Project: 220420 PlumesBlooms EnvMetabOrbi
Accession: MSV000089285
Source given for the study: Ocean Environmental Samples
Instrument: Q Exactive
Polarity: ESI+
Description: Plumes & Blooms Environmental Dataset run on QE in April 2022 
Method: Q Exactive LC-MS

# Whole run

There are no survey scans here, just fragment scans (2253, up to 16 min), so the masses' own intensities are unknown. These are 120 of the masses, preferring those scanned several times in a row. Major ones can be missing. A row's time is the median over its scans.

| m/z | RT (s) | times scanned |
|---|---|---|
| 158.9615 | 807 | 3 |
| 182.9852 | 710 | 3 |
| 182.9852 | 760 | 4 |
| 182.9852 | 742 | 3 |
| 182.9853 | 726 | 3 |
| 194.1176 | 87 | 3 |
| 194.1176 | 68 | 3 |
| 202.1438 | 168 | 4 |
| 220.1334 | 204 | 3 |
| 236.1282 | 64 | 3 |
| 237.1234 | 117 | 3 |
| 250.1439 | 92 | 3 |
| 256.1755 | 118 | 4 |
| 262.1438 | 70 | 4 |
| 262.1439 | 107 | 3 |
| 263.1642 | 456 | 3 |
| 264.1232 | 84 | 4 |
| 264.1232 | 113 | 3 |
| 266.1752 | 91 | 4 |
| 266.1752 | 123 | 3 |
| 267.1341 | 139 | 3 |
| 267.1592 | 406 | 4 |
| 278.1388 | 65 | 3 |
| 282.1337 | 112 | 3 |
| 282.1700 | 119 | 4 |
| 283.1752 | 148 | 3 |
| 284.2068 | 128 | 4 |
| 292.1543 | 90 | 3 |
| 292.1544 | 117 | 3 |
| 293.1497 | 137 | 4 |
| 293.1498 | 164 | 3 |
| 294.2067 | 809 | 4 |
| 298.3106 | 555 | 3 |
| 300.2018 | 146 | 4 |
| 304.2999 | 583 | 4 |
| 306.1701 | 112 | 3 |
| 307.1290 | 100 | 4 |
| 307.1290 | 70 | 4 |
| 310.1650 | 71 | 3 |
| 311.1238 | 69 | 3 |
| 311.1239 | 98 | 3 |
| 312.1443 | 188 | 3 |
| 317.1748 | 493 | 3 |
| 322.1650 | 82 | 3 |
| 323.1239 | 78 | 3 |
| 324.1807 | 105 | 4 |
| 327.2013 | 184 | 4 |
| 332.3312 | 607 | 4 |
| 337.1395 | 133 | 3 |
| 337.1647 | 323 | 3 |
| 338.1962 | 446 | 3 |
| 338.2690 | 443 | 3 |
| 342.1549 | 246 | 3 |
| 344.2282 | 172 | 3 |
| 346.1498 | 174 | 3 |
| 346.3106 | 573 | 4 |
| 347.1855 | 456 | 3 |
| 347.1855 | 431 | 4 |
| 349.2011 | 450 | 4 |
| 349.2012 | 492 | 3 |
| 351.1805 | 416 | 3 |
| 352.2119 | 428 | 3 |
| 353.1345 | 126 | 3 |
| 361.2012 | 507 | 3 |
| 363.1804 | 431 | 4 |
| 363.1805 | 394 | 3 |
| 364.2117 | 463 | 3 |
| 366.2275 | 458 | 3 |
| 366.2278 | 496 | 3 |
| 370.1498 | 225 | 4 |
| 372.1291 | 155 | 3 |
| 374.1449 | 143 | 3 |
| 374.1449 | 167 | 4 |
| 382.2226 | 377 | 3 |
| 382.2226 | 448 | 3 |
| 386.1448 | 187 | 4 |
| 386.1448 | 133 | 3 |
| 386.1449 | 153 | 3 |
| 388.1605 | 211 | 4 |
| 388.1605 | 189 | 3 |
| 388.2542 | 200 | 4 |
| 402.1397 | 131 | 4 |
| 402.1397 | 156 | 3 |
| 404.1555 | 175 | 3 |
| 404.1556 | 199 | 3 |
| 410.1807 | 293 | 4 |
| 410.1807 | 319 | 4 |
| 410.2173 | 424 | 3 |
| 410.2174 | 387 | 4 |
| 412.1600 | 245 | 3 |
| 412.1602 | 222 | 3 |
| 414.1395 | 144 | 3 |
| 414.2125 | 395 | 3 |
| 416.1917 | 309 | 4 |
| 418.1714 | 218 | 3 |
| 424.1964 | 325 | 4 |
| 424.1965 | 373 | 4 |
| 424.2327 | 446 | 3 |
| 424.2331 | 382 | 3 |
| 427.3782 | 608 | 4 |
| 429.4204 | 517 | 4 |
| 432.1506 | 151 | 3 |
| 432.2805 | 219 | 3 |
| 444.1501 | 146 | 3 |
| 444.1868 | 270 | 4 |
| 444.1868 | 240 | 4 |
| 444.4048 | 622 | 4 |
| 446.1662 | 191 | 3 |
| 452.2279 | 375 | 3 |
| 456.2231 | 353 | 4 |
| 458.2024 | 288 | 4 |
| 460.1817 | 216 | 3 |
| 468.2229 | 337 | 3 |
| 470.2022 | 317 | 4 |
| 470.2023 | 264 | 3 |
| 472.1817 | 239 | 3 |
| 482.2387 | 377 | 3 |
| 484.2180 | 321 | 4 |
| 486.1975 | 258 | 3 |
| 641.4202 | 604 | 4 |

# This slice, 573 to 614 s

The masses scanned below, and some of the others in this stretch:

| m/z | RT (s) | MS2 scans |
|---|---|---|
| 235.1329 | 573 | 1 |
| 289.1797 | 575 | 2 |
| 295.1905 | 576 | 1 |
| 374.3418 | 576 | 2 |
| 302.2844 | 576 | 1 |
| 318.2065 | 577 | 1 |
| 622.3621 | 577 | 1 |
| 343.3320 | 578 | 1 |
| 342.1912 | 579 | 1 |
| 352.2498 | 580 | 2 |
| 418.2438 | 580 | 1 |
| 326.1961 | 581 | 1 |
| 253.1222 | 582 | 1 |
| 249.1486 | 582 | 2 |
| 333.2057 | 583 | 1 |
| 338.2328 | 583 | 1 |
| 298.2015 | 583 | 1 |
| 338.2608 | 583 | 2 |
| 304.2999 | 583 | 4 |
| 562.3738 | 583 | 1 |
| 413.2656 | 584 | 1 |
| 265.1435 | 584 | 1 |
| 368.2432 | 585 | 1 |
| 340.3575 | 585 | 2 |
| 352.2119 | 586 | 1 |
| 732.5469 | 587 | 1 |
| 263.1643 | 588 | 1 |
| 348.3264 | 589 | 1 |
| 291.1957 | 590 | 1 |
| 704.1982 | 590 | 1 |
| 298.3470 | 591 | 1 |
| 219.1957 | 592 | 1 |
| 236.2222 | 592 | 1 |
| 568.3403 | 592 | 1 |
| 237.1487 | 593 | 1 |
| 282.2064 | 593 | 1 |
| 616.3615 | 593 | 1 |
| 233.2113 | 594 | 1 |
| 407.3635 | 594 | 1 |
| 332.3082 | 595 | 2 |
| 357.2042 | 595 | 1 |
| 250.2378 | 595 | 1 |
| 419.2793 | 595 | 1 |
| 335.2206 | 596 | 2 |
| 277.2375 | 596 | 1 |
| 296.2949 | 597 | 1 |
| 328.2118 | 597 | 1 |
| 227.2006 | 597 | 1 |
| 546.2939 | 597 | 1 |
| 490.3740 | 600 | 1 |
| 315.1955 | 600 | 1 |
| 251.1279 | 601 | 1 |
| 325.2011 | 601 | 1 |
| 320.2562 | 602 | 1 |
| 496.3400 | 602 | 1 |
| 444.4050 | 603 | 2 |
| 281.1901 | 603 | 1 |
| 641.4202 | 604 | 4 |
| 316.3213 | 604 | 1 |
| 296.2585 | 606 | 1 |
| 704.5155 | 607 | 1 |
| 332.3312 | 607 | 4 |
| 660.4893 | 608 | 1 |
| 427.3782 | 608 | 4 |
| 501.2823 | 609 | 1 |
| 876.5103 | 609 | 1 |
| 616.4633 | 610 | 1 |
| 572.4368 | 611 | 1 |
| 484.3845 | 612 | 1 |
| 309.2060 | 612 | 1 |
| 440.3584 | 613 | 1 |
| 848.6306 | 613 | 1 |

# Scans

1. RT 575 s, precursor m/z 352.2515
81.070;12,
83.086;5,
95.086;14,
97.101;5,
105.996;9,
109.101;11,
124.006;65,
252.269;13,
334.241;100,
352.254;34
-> Likely formula C17H37NO4S ([M+H]+, ion C17H38NO4S+). (p = 0.99). Likely class: Organic sulfonic acids and derivatives.
Fragment ions: 352.254 = C17H38NO4S+ precursor | 334.241 = C17H36NO3S+ | 252.269 = C17H34N+ | 124.006 = C2H6NO3S+ | 109.101 = C8H13+ | 105.996 = C2H4NO2S+ | 97.101 = C7H13+ | 95.086 = C7H11+ | 83.086 = C6H11+ | 81.070 = C6H9+

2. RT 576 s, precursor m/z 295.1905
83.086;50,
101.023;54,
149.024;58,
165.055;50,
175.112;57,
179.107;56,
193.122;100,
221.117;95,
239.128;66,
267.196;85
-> Composition C17H27O4+; not identified further. (p = 0.99).
Fragment ions: 267.196 = C16H27O3+ | 239.128 = C13H19O4+ | 221.117 = C13H17O3+ | 193.122 = C12H17O2+ | 179.107 = C11H15O2+ | 175.112 = C12H15O+ | 165.055 = C9H9O3+ | 149.024 = C8H5O3+ | 101.023 = C4H5O3+ | 83.086 = C6H11+

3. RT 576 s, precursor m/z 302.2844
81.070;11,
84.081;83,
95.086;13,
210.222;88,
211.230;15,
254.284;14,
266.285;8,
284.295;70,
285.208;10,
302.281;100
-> Fragments with one fitting formula: 95.086 C7H11+, 84.081 C5H10N+, 81.070 C6H9+. Formula: undetermined. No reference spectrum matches.

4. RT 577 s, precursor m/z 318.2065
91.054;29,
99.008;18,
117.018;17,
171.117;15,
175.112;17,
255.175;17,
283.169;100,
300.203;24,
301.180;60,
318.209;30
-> Likely formula C19H24O3 ([M+NH4]+, ion C19H28NO3+). (p = 0.93).
Fragment ions: 318.209 = C19H28NO3+ precursor | 301.180 = C19H25O3+ | 283.169 = C19H23O2+ | 255.175 = C18H23O+ | 175.112 = C12H15O+ | 171.117 = C13H15+ | 99.008 = C4H3O3+ | 91.054 = C7H7+

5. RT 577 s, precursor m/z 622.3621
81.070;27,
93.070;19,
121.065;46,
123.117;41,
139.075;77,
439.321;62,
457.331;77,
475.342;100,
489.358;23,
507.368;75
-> Ion formula probably C30H56NO10S+. (p = 0.75).
Fragment ions: 475.342 = C29H47O5+ | 457.331 = C29H45O4+ | 439.321 = C29H43O3+ | 139.075 = C8H11O2+ | 123.117 = C9H15+ | 121.065 = C8H9O+ | 93.070 = C7H9+ | 81.070 = C6H9+

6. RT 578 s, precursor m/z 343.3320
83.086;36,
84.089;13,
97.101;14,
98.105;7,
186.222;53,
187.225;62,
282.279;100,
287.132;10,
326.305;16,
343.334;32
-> Likely formula C20H42N2O2 ([M+H]+, ion C20H43N2O2+). (p = 0.84).
Fragment ions: 343.334 = C20H43N2O2+ precursor | 326.305 = C20H40NO2+ | 282.279 = C18H36NO+ | 186.222 = C12H28N+ | 97.101 = C7H13+ | 83.086 = C6H11+

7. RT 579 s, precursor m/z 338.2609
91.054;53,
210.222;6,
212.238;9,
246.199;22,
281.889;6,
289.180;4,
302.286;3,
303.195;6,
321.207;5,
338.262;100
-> Composition C21H37ClN+; not identified further. (p = 1.00). Likely class: Benzene and substituted derivatives.
Chance of each structure for C21H37ClN [M]+: benzyl-(12-chlorododecyl)-dimethylazanium, C[N+](C)(CCCCCCCCCCCCCl)Cc1ccccc1 (0.48) | not listed (0.52)
Fragment ions: 338.262 = C21H37ClN+ precursor | 246.199 = C14H29ClN+ | 212.238 = C14H30N+ | 210.222 = C14H28N+ | 91.054 = C7H7+

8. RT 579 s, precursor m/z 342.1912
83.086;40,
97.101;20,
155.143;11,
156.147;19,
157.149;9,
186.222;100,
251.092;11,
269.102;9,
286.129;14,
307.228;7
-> Ion formula probably C17H28NO6+.

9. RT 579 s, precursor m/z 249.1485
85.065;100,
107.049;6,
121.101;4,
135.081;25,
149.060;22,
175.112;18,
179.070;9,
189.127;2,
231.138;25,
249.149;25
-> Composition C15H21O3+; not identified further. (p = 1.00).
Fragment ions: 249.149 = C15H21O3+ precursor | 231.138 = C15H19O2+ | 179.070 = C10H11O3+ | 175.112 = C12H15O+ | 149.060 = C9H9O2+ | 135.081 = C9H11O+ | 121.101 = C9H13+ | 107.049 = C7H7O+ | 85.065 = C5H9O+

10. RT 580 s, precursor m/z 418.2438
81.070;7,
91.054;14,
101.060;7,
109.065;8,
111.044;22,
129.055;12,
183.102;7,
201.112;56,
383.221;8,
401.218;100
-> Composition C20H36NO8+; not identified further. (p = 1.00).
Fragment ions: 401.218 = C20H33O8+ | 201.112 = C10H17O4+ | 183.102 = C10H15O3+ | 129.055 = C6H9O3+ | 111.044 = C6H7O2+ | 109.065 = C7H9O+ | 101.060 = C5H9O2+ | 91.054 = C7H7+ | 81.070 = C6H9+

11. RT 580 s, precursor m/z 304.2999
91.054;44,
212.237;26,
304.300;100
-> Benzododecinium, CCCCCCCCCCCC[N+](C)(C)Cc1ccccc1 or a close isomer (C21H38N, [M]+). (p = 0.97). Likely class: Benzene and substituted derivatives.
Fragment ions: 304.300 = C21H38N+ precursor | 212.237 = C14H30N+ | 91.054 = C7H7+

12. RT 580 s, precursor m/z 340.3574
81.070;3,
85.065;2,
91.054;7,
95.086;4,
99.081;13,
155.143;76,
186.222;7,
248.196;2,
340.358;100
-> Composition C22H46NO+; not identified further. (p = 0.99).
Fragment ions: 340.358 = C22H46NO+ precursor | 186.222 = C12H28N+ | 155.143 = C10H19O+ | 99.081 = C6H11O+ | 95.086 = C7H11+ | 81.070 = C6H9+

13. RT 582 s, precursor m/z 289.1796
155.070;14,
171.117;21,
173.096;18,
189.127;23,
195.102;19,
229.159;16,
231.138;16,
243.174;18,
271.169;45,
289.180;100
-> Composition C18H25O3+; not identified further. (p = 1.00).
Fragment ions: 289.180 = C18H25O3+ precursor | 271.169 = C18H23O2+ | 243.174 = C17H23O+ | 231.138 = C15H19O2+ | 229.159 = C16H21O+ | 195.102 = C11H15O3+ | 189.127 = C13H17O+ | 173.096 = C12H13O+ | 171.117 = C13H15+ | 155.070 = C8H11O3+

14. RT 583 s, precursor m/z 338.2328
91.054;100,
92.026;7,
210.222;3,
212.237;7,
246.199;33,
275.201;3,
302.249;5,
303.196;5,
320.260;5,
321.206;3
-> Tentatively 12-oxo-12-phenylmethoxydodecanoic acid, O=C(O)CCCCCCCCCCC(=O)OCc1ccccc1 or a related isomer (C19H28O4, [M+NH4]+). (p = 0.64).
Fragment ions: 303.196 = C19H27O3+ | 246.199 = C17H26O+• | 91.054 = C7H7+

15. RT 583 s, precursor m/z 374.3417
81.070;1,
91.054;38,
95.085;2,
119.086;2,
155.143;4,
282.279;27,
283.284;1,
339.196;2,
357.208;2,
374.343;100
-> Candidate ion formulas, none certain: C25H44NO+, score 0.87. The first would be C25H43NO as [M+H]+. If C25H44NO+: peaks explained: 282.279 C18H36NO+, 155.143 C10H19O+, 119.086 C9H11+, 95.085 C7H11+, 91.054 C7H7+. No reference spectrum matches.

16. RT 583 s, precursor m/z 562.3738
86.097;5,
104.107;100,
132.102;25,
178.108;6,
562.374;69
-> Ion formula probably C32H52NO7+. (p = 0.85). Likely class: Glycerolipids.
Fragment ions: 562.374 = C32H52NO7+ precursor | 178.108 = C7H16NO4+ | 132.102 = C6H14NO2+ | 104.107 = C5H14NO+ | 86.097 = C5H12N+

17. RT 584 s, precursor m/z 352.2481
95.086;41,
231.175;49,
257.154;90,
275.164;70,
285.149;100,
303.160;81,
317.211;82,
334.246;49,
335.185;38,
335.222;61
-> Likely formula C20H30O4 ([M+NH4]+, ion C20H34NO4+). (p = 0.85).
Fragment ions: 335.222 = C20H31O4+ | 317.211 = C20H29O3+ | 275.164 = C17H23O3+ | 257.154 = C17H21O2+ | 231.175 = C16H23O+ | 95.086 = C7H11+

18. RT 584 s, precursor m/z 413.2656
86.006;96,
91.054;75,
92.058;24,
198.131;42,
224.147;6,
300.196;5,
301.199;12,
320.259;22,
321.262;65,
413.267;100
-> Fragments with one fitting formula: 91.054 C7H7+. Candidate ion formulas, none certain: C22H41N2OS2+, score 0.10. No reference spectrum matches.

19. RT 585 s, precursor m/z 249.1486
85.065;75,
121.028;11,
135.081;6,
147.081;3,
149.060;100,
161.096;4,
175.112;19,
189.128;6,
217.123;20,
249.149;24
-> Composition C15H21O3+; not identified further. (p = 0.99).
Fragment ions: 249.149 = C15H21O3+ precursor | 217.123 = C14H17O2+ | 189.128 = C13H17O+ | 175.112 = C12H15O+ | 161.096 = C11H13O+ | 149.060 = C9H9O2+ | 135.081 = C9H11O+ | 121.028 = C7H5O2+ | 85.065 = C5H9O+

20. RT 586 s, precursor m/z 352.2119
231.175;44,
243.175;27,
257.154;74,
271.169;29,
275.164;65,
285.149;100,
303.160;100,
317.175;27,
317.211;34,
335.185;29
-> Composition C19H30NO5+; not identified further. (p = 1.00).
Fragment ions: 335.185 = C19H27O5+ | 317.175 = C19H25O4+ | 303.160 = C18H23O4+ | 285.149 = C18H21O3+ | 275.164 = C17H23O3+ | 271.169 = C18H23O2+ | 257.154 = C17H21O2+ | 243.175 = C17H23O+ | 231.175 = C16H23O+

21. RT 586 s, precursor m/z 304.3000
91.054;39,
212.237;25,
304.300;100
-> Benzododecinium, CCCCCCCCCCCC[N+](C)(C)Cc1ccccc1 or a close isomer (C21H38N, [M]+). (p = 0.97). Likely class: Benzene and substituted derivatives.
Fragment ions: 304.300 = C21H38N+ precursor | 212.237 = C14H30N+ | 91.054 = C7H7+

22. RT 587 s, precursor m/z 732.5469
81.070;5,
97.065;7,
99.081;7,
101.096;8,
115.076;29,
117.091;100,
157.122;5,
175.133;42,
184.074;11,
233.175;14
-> Likely PPG (12), CC(O)COC(C)COC(C)COC(C)COC(C)COC(C)COC(C)COC(C)COC(C)COC(C)COC(C)COC(C)CO (C36H74O13, [M+NH4]+). (p = 0.87). Likely class: Organooxygen compounds.
Chance of each structure for C36H74O13 [M+NH4]+: PPG (12), CC(O)COC(C)COC(C)COC(C)COC(C)COC(C)COC(C)COC(C)COC(C)COC(C)COC(C)COC(C)CO (0.87) | not listed (0.13)
Fragment ions: 233.175 = C12H25O4+ | 175.133 = C9H19O3+ | 157.122 = C9H17O2+ | 117.091 = C6H13O2+ | 115.076 = C6H11O2+ | 101.096 = C6H13O+ | 99.081 = C6H11O+ | 97.065 = C6H9O+ | 81.070 = C6H9+

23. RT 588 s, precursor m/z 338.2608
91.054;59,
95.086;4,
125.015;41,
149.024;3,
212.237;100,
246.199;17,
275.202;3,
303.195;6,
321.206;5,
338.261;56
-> Likely formula C21H37ClN ([M]+, ion C21H37ClN+). (p = 0.78). Likely class: Benzene and substituted derivatives.
Fragment ions: 338.261 = C21H37ClN+ precursor | 246.199 = C14H29ClN+ | 212.237 = C14H30N+ | 125.015 = C7H6Cl+ | 91.054 = C7H7+

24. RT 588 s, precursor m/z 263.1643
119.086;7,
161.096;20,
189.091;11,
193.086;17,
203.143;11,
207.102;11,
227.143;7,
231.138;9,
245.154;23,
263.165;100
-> Composition C16H23O3+; not identified further. (p = 1.00).
Fragment ions: 263.165 = C16H23O3+ precursor | 245.154 = C16H21O2+ | 231.138 = C15H19O2+ | 227.143 = C16H19O+ | 207.102 = C12H15O3+ | 203.143 = C14H19O+ | 193.086 = C11H13O3+ | 189.091 = C12H13O2+ | 161.096 = C11H13O+ | 119.086 = C9H11+

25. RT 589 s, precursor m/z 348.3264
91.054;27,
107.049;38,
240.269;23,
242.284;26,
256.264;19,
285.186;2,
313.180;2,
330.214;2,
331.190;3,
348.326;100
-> Composition C23H42NO+; not identified further. (p = 0.99).
Fragment ions: 348.326 = C23H42NO+ precursor | 256.264 = C16H34NO+ | 242.284 = C16H36N+ | 240.269 = C16H34N+ | 107.049 = C7H7O+ | 91.054 = C7H7+

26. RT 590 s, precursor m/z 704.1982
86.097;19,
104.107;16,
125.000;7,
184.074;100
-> Fragments with one fitting formula: 104.107 C5H14NO+, 86.097 C5H12N+. Formula: undetermined. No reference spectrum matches.

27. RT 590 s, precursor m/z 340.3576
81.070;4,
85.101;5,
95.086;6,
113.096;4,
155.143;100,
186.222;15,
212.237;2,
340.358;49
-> Composition C22H46NO+; not identified further. (p = 1.00).
Fragment ions: 340.358 = C22H46NO+ precursor | 186.222 = C12H28N+ | 155.143 = C10H19O+ | 113.096 = C7H13O+ | 95.086 = C7H11+ | 85.101 = C6H13+

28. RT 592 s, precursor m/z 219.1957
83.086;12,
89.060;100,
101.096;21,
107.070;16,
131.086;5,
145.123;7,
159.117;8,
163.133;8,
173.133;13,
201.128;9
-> Tentatively 1-[2-(2-butoxyethoxy)ethoxy]butane, CCCCOCCOCCOCCCC or a related isomer (C12H26O3, [M+H]+). (p = 0.50).
Fragment ions: 163.133 = C8H19O3+ | 145.123 = C8H17O2+ | 107.070 = C4H11O3+ | 101.096 = C6H13O+ | 83.086 = C6H11+

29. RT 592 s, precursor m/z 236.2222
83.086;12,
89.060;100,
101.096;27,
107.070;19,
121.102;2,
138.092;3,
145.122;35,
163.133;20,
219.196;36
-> Appears at about the same time as scan 28, and the two masses fit one molecule, C12H26O3, as [M+H]+ there and [M+NH4]+ here. Likely 1-[2-(2-butoxyethoxy)ethoxy]butane, CCCCOCCOCCOCCCC (C12H26O3, [M+NH4]+). (p = 0.80). Likely class: Organooxygen compounds.
Chance of each structure for C12H26O3 [M+NH4]+: 1-[2-(2-butoxyethoxy)ethoxy]butane, CCCCOCCOCCOCCCC (0.80) | not listed (0.20)
Fragment ions: 219.196 = C12H27O3+ | 163.133 = C8H19O3+ (*OCCOCCOCCCC) | 107.070 = C4H11O3+ | 101.096 = C6H13O+ (*CCOCCCC) | 83.086 = C6H11+

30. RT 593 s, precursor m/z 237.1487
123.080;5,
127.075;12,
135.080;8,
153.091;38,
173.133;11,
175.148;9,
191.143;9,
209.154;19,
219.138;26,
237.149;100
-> Composition C14H21O3+; not identified further. (p = 1.00).
Fragment ions: 237.149 = C14H21O3+ precursor | 219.138 = C14H19O2+ | 209.154 = C13H21O2+ | 191.143 = C13H19O+ | 175.148 = C13H19+ | 173.133 = C13H17+ | 153.091 = C9H13O2+ | 135.080 = C9H11O+ | 127.075 = C7H11O2+ | 123.080 = C8H11O+

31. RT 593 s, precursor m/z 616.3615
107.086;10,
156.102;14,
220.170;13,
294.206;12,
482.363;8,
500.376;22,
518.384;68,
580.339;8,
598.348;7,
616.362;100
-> Neutral losses: 2 H2O to 580.339, H3PO4 to 518.384. Fragments with one fitting formula: 156.102 C8H14NO2+, 107.086 C8H11+. Formula: undetermined. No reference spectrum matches.

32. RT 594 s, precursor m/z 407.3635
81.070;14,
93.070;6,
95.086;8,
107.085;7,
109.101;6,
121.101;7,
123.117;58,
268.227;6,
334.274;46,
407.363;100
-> Likely formula C25H46N2O2 ([M+H]+, ion C25H47N2O2+). (p = 0.78).
Chance of each structure for C25H46N2O2 [M+H]+: CCCCCCCCCCCCC1CC(=O)N(C2CC(C)(C)NC(C)(C)C2)C1=O (0.38) | not listed (0.62)
Fragment ions: 407.363 = C25H47N2O2+ precursor | 334.274 = C21H36NO2+ | 268.227 = C16H30NO2+ | 123.117 = C9H15+ | 121.101 = C9H13+ | 109.101 = C8H13+ | 107.085 = C8H11+ | 95.086 = C7H11+ | 93.070 = C7H9+ | 81.070 = C6H9+

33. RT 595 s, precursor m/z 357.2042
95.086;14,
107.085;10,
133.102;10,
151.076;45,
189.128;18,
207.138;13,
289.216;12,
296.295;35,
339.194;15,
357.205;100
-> Ion formula probably C20H30NaO4+. Another ion of the same compound would help confirm this. (p = 0.81).
Fragment ions: 357.205 = C20H30NaO4+ precursor | 339.194 = C20H28NaO3+ | 289.216 = C19H29O2+ | 207.138 = C13H19O2+ | 189.128 = C13H17O+ | 151.076 = C9H11O2+ | 133.102 = C10H13+ | 107.085 = C8H11+ | 95.086 = C7H11+

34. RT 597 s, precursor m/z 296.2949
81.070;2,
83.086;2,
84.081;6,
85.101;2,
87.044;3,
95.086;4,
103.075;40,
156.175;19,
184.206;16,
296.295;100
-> Ion formula probably C19H38NO+. The call may need more than this one scan. (p = 0.74).
Fragment ions: 296.295 = C19H38NO+ precursor | 184.206 = C12H26N+ | 156.175 = C10H22N+ | 95.086 = C7H11+ | 85.101 = C6H13+ | 84.081 = C5H10N+ | 83.086 = C6H11+ | 81.070 = C6H9+

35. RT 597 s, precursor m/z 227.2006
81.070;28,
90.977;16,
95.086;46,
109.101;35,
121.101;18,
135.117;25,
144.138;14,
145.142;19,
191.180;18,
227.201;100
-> Likely formula C14H26O2 ([M+H]+, ion C14H27O2+). (p = 0.90).
Chance of each structure for C14H26O2 [M+H]+: 14-hydroxytetradec-9-en-2-one, CC(=O)CCCCCCC=CCCCCO (0.26) | not listed (0.74)
Fragment ions: 227.201 = C14H27O2+ precursor | 191.180 = C14H23+ | 121.101 = C9H13+ | 109.101 = C8H13+ | 95.086 = C7H11+ | 81.070 = C6H9+

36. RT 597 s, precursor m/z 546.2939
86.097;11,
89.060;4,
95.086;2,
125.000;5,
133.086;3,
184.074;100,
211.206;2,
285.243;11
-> Fragments with one fitting formula: 86.097 C5H12N+. Candidate ion formulas, none certain: C30H41N3NaO5+, score 0.16. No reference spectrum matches.

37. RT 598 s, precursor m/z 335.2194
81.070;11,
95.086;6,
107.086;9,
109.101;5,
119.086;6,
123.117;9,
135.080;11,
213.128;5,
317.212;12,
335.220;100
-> Composition C18H32NaO4+; not identified further. Another ion of the same compound would help confirm this. (p = 0.95).
Fragment ions: 335.220 = C18H32NaO4+ precursor | 135.080 = C9H11O+ | 123.117 = C9H15+ | 119.086 = C9H11+ | 109.101 = C8H13+ | 107.086 = C8H11+ | 95.086 = C7H11+ | 81.070 = C6H9+

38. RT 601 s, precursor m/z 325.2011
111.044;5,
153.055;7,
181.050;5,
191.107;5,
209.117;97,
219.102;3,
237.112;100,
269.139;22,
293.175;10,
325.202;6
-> Ion formula probably C18H29O5+. (p = 0.84).
Fragment ions: 325.202 = C18H29O5+ precursor | 293.175 = C17H25O4+ | 269.139 = C14H21O5+ | 237.112 = C13H17O4+ | 209.117 = C12H17O3+ | 191.107 = C12H15O2+ | 181.050 = C9H9O4+ | 153.055 = C8H9O3+ | 111.044 = C6H7O2+

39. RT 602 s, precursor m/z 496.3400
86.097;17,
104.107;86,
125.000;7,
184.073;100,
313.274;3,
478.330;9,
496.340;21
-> LPC 16:0, C24H50NO7P, [M+H]+; lysophosphatidylcholine by its class-specific fragments.
Fragment ions: 496.340 = C24H51NO7P+ precursor | 478.330 = C24H49NO6P+ | 184.073 = C5H15NO4P+ | 125.000 = C2H6O4P+ | 104.107 = C5H14NO+ | 86.097 = C5H12N+

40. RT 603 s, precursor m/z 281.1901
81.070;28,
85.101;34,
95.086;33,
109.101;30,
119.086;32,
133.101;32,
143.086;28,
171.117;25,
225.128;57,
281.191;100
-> Composition C20H25O+; not identified further. (p = 1.00).
Fragment ions: 281.191 = C20H25O+ precursor | 225.128 = C16H17O+ | 171.117 = C13H15+ | 143.086 = C11H11+ | 133.101 = C10H13+ | 119.086 = C9H11+ | 109.101 = C8H13+ | 95.086 = C7H11+ | 85.101 = C6H13+ | 81.070 = C6H9+

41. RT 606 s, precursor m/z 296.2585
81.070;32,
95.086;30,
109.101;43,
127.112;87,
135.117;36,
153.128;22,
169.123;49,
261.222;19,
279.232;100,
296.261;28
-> Composition C18H34NO2+; not identified further. (p = 0.98).
Fragment ions: 296.261 = C18H34NO2+ precursor | 279.232 = C18H31O2+ | 261.222 = C18H29O+ | 169.123 = C10H17O2+ | 153.128 = C10H17O+ | 135.117 = C10H15+ | 127.112 = C8H15O+ | 109.101 = C8H13+ | 95.086 = C7H11+ | 81.070 = C6H9+

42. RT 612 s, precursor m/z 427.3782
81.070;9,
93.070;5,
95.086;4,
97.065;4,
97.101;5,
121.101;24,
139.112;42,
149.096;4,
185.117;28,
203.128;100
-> Likely formula C26H50O4 ([M+H]+, ion C26H51O4+). (p = 0.99).
Chance of each structure for C26H50O4 [M+H]+: bis (2ethylhexyl) sebacate, CCCCC(CC)COC(=O)CCCCCCCCC(=O)OCC(CC)CCCC (0.23) | Dioctyl sebacate, CCCCCCCCOC(=O)CCCCCCCCC(=O)OCCCCCCCC (0.09) | 10-O-(2-ethylhexyl) 1-O-octyl decanedioate, CCCCCCCCOC(=O)CCCCCCCCC(=O)OCC(CC)CCCC (0.05) | bis(6-methylheptyl) decanedioate, CC(C)CCCCCOC(=O)CCCCCCCCC(=O)OCCCCCC(C)C (0.04) | not listed (0.59)
Fragment ions: 203.128 = C10H19O4+ | 185.117 = C10H17O3+ | 149.096 = C10H13O+ | 139.112 = C9H15O+ | 121.101 = C9H13+ | 97.101 = C7H13+ | 95.086 = C7H11+ | 93.070 = C7H9+ | 81.070 = C6H9+

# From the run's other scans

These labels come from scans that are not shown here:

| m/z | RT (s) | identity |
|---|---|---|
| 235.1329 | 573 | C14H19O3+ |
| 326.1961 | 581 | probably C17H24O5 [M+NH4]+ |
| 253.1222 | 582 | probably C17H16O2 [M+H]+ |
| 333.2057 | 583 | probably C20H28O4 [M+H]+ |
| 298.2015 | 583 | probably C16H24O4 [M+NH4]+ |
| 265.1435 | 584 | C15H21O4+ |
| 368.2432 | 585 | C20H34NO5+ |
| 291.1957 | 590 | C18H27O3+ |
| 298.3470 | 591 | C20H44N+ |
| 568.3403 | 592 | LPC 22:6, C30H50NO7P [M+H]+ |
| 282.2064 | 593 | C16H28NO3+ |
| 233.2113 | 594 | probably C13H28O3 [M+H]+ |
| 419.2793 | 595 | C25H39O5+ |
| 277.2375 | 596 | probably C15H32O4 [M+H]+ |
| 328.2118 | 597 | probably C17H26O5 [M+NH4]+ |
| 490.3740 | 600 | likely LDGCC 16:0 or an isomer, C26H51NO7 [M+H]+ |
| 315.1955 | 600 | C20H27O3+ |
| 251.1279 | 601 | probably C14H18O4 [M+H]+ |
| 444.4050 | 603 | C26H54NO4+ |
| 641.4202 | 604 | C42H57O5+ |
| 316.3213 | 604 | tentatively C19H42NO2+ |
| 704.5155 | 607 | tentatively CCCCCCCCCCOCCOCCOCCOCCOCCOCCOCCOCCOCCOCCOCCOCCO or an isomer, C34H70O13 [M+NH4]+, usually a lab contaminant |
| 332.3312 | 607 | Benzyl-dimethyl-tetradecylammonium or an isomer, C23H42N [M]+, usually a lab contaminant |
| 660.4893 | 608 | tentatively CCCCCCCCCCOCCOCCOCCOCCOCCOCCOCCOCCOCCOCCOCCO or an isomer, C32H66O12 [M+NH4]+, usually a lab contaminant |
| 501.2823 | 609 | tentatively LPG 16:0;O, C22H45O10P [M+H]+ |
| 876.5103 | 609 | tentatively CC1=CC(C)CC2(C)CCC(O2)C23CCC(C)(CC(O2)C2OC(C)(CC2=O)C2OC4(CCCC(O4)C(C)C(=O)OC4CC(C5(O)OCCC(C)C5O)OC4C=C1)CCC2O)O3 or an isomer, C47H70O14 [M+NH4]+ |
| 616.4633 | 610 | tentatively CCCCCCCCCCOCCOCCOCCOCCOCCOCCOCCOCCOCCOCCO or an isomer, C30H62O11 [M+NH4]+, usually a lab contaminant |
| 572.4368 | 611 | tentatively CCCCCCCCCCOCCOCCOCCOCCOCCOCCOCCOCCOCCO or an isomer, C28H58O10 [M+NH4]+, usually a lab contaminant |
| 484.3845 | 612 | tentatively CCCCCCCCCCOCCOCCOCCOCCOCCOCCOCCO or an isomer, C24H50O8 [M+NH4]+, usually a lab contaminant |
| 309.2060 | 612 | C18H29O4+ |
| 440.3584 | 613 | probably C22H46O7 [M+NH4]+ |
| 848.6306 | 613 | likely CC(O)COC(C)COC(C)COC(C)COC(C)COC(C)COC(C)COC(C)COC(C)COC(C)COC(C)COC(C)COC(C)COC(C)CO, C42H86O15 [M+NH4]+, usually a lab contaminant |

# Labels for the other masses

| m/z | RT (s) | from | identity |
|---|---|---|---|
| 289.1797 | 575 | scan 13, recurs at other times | C18H25O3+ (perhaps background, or a peak's tail) |
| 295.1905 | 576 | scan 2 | C17H27O4+ |
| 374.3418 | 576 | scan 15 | unknown |
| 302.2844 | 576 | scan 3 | unknown |
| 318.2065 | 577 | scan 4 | probably C19H24O3 [M+NH4]+ |
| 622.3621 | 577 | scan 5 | tentatively C30H56NO10S+ |
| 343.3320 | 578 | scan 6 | probably C20H42N2O2 [M+H]+ |
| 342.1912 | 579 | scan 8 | tentatively C17H28NO6+ |
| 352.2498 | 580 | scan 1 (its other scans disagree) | probably C17H37NO4S [M+H]+ |
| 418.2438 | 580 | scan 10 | C20H36NO8+ |
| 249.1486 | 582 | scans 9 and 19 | C15H21O3+ |
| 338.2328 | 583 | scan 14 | tentatively 12-oxo-12-phenylmethoxydodecanoic acid or an isomer, C19H28O4 [M+NH4]+ |
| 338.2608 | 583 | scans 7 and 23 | probably C21H37ClN [M]+ |
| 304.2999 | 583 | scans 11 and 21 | Benzododecinium or an isomer, C21H38N [M]+, usually a lab contaminant |
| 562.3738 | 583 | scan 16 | tentatively C32H52NO7+ |
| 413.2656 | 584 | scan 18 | unknown |
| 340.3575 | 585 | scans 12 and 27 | C22H46NO+ |
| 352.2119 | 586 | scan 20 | C19H30NO5+ |
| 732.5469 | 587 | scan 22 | likely PPG (12), C36H74O13 [M+NH4]+, usually a lab contaminant |
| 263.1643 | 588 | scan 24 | C16H23O3+ |
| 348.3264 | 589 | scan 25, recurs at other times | C23H42NO+ (perhaps background, or a peak's tail) |
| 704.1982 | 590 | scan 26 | unknown |
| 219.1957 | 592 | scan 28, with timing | probably [M+H]+ of the molecule that gives 236.2222 (likely 1-[2-(2-butoxyethoxy)ethoxy]butane), usually a lab contaminant |
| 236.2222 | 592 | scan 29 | likely 1-[2-(2-butoxyethoxy)ethoxy]butane, C12H26O3 [M+NH4]+, usually a lab contaminant |
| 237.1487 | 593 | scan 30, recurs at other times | C14H21O3+ (perhaps background, or a peak's tail) |
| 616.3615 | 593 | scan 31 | unknown |
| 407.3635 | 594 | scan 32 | probably C25H46N2O2 [M+H]+ |
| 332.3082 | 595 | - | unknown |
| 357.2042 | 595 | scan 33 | tentatively C20H30NaO4+ |
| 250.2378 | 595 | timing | probably [M+NH4]+ of the molecule that gives 233.2113 (C13H28O3) |
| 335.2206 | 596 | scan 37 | probably C18H32NaO4+ |
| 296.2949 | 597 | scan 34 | tentatively C19H38NO+ |
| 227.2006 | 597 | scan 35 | probably C14H26O2 [M+H]+ |
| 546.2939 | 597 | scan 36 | unknown |
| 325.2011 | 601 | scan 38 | tentatively C18H29O5+ |
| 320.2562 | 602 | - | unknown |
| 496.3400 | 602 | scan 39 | LPC 16:0, C24H50NO7P [M+H]+ |
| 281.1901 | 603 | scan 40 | C20H25O+ |
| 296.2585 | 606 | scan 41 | C18H34NO2+ |
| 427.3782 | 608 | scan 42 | probably C26H50O4 [M+H]+ |

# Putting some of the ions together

- At 592 s, 2 masses probably come from one molecule, likely 1-[2-(2-butoxyethoxy)ethoxy]butane (C12H26O3), usually a lab contaminant: 236.2222 [M+NH4]+ and 219.1957 [M+H]+.
- At 594 s, 2 masses probably come from one molecule, C13H28O3: 233.2113 [M+H]+ and 250.2378 [M+NH4]+.